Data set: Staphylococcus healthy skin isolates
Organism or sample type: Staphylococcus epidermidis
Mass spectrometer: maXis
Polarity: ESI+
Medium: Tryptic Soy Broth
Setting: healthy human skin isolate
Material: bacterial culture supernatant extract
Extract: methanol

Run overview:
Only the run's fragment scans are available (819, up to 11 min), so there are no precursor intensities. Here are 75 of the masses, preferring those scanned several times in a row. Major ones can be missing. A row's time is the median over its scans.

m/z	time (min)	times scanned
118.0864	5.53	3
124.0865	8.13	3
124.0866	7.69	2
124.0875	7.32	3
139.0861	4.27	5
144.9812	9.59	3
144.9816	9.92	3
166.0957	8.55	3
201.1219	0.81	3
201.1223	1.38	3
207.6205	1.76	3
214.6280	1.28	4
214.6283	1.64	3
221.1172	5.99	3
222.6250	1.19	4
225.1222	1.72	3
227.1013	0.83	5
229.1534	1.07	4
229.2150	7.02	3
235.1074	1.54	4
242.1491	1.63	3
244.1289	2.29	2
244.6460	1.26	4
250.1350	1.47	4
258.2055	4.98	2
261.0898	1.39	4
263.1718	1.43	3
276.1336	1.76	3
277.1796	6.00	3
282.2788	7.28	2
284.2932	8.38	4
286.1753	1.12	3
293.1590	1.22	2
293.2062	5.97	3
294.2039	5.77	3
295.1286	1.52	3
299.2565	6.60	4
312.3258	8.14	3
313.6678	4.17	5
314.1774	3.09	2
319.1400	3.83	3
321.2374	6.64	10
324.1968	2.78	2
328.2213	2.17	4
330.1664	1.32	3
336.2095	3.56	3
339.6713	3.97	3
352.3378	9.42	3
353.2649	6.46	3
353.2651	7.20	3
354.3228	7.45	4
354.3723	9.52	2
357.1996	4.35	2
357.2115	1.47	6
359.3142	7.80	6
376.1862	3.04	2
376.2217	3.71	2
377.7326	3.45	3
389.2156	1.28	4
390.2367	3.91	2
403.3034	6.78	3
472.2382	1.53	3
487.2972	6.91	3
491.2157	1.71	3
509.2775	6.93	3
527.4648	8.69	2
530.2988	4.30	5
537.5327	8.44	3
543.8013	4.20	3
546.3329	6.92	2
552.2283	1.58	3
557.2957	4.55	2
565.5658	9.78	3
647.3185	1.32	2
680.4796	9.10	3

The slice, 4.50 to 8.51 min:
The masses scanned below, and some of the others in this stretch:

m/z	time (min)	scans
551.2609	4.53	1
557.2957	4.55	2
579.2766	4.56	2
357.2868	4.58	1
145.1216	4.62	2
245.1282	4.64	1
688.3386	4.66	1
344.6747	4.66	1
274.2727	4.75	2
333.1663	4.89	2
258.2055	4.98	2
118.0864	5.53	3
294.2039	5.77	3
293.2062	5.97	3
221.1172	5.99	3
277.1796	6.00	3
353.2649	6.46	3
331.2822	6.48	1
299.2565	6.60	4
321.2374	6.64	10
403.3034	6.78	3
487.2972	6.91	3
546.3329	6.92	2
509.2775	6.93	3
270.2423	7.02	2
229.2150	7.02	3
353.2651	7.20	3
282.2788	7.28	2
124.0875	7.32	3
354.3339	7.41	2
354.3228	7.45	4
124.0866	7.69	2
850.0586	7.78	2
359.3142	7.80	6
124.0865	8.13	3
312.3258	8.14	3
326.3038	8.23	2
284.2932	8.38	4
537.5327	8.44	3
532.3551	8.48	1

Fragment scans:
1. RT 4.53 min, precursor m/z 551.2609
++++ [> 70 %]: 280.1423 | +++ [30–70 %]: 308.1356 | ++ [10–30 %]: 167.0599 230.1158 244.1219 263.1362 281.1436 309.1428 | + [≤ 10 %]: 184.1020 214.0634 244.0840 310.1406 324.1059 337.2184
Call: Likely formula C28H34N6O6 ([M+H]+, ion C28H35N6O6+). A better scan would help confirm this. Estimated probability 0.87.
Fragment ions: 167.0599 = C11H7N2+; 244.1219 = C5H18N5O6+

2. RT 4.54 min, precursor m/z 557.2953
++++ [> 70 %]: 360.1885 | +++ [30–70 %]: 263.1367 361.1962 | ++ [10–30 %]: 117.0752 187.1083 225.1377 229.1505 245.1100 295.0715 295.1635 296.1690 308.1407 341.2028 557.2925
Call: Likely formula C29H40N4O7 ([M+H]+, ion C29H41N4O7+). A better scan would help confirm this. Estimated probability 0.75.
Fragment ions: 187.1083 = C8H15N2O3+; 225.1377 = C15H17N2+; 296.1690 = C12H26NO7+; 308.1407 = C18H18N3O2+; 557.2925 = C29H41N4O7+ precursor

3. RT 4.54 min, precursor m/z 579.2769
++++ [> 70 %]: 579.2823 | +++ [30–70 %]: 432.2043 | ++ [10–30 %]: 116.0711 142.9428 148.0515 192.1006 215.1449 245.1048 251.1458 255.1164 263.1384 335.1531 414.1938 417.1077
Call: Elutes with scan 2, and together they fit one molecule, C29H40N4O7, as [M+H]+ there and [M+Na]+ here. That would make the ion C29H40N4NaO7+.
Fragment ions: 116.0711 = C5H10NO2+; 215.1449 = C15H19O+; 579.2823 = C29H40N4NaO7+ precursor

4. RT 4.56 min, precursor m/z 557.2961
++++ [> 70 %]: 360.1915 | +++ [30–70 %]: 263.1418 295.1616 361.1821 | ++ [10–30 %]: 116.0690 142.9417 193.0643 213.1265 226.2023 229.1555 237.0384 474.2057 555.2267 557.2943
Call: Likely formula C29H40N4O7 ([M+H]+, ion C29H41N4O7+). A better scan would help confirm this. Estimated probability 0.72.
Fragment ions: 193.0643 = C14H9O+; 213.1265 = C15H17O+; 229.1555 = C11H21N2O3+; 557.2943 = C29H41N4O7+ precursor

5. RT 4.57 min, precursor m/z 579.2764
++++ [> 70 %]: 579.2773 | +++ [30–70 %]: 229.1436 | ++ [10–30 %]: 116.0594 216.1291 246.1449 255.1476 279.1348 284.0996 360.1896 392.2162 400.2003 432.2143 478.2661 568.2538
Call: Comes out with scan 2, and the two masses fit one molecule, C29H40N4O7, as [M+H]+ there and [M+Na]+ here. So this ion is probably C29H40N4NaO7+.
Fragment ions: 216.1291 = C7H19N3NaO3+; 579.2773 = C29H40N4NaO7+ precursor

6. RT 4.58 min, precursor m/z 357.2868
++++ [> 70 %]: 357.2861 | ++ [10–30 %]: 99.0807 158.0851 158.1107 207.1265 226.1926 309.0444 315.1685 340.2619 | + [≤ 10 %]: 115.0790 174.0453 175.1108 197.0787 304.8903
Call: Best ion formula, uncertain: C18H37N4O3+. A better scan would help confirm this.

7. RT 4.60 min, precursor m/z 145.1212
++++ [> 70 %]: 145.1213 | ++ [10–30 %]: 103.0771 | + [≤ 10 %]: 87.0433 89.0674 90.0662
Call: Best ion formula, uncertain: C8H17O2+. Estimated probability 0.64.
Fragment ions: 87.0433 = C4H7O2+; 103.0771 = C5H11O2+; 145.1213 = C8H17O2+ precursor

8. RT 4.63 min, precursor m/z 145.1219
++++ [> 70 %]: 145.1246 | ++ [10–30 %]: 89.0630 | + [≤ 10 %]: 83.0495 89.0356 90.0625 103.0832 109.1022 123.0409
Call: Precursor loses 2 H2O to 109.1022. No formula scored well. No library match.

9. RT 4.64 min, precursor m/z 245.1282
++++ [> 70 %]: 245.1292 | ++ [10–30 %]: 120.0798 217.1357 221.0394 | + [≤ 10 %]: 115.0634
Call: Tentatively cyclo(L-Phe-D-Pro), O=C1NC(Cc2ccccc2)C(=O)N2CCCC12 or a related isomer (C14H16N2O2, [M+H]+). Estimated probability 0.53.
Fragment ions: 120.0798 = C8H10N+; 217.1357 = C13H17N2O+; 245.1292 = C14H17N2O2+ precursor
Ranked candidates for C14H16N2O2 [M+H]+: cyclo(L-Phe-D-Pro), O=C1NC(Cc2ccccc2)C(=O)N2CCCC12, p=0.48; other, p=0.52

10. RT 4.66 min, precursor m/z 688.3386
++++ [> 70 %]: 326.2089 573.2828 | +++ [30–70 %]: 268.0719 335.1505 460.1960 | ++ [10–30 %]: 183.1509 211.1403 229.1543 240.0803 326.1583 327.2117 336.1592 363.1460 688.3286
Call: No formula scored well. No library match.

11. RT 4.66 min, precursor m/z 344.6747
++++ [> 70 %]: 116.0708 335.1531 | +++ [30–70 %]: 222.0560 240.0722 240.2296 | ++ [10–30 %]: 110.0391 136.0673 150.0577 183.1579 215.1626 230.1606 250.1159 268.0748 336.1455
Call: By mass alone: 116.0708 C5H10NO2+. No formula scored well. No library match.

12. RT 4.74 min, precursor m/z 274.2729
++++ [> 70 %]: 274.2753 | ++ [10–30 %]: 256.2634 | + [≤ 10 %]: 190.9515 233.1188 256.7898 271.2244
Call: Best ion formula, uncertain: C16H36NO2+.

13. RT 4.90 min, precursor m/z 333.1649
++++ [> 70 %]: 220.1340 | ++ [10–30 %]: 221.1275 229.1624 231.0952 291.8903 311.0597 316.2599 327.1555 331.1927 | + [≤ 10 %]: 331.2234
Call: Best ion formula, uncertain: C17H26NaO5+. Another ion of the same compound would help confirm this. Much of the strong signal is not assigned to this ion.

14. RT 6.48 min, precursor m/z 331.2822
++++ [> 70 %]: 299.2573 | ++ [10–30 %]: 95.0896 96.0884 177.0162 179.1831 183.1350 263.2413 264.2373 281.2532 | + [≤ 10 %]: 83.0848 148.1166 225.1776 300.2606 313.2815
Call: Best ion formula, uncertain: C19H39O4+. Much of the strong signal is not assigned to this ion.

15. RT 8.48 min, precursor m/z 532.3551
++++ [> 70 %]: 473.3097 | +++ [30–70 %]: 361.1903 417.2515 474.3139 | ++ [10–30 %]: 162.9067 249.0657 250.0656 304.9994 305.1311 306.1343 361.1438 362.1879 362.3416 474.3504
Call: Candidate ion formulas, none certain: C31H51NO4P+ 0.55. The first would be C31H50NO4P as [M+H]+. Assuming C31H51NO4P+: assigned product ions: 474.3139 C28H45NO3P+, 417.2515 C25H38O3P+, 362.3416 C24H44NO+, 362.1879 C20H29NO3P+, 361.1903 C21H30O3P+, 305.1311 C17H22O3P+, 249.0657 C13H14O3P+. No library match.

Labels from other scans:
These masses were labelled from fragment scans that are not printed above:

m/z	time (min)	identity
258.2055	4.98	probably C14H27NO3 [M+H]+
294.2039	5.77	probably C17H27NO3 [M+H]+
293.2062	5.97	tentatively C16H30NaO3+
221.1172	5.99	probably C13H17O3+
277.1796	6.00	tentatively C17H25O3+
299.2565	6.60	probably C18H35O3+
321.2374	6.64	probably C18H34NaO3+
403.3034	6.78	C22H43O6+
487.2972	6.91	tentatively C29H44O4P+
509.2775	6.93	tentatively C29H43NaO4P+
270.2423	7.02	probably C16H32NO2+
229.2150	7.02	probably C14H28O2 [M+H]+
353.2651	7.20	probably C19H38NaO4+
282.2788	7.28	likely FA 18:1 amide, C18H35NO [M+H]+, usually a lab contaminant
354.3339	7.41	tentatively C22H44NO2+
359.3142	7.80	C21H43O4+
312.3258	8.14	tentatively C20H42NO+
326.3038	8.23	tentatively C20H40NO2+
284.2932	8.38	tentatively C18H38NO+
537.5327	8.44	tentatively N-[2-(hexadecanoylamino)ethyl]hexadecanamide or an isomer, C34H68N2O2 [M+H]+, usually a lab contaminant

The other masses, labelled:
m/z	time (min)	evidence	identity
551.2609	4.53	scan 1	probably C28H34N6O6 [M+H]+
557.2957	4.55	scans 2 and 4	probably C29H40N4O7 [M+H]+
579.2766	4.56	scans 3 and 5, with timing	probably [M+Na]+ of the molecule that gives 557.2957 (C29H40N4O7)
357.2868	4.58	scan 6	tentatively C18H37N4O3+
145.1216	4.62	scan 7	tentatively C8H17O2+
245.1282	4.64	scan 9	tentatively cyclo(L-Phe-D-Pro) or an isomer, C14H16N2O2 [M+H]+
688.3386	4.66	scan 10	unknown
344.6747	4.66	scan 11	unknown
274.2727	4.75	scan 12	tentatively C16H36NO2+
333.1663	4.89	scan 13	tentatively C17H26NaO5+ (the spectrum may be mixed)
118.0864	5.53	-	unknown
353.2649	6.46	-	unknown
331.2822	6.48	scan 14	tentatively C19H39O4+ (the spectrum may be mixed)
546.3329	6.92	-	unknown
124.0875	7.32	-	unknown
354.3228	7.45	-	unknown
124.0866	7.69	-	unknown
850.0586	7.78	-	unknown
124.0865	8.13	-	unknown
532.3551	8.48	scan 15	unknown

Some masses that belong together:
- At 4.55 min, 2 masses probably come from one molecule, C29H40N4O7: 557.2957 [M+H]+ and 579.2766 [M+Na]+.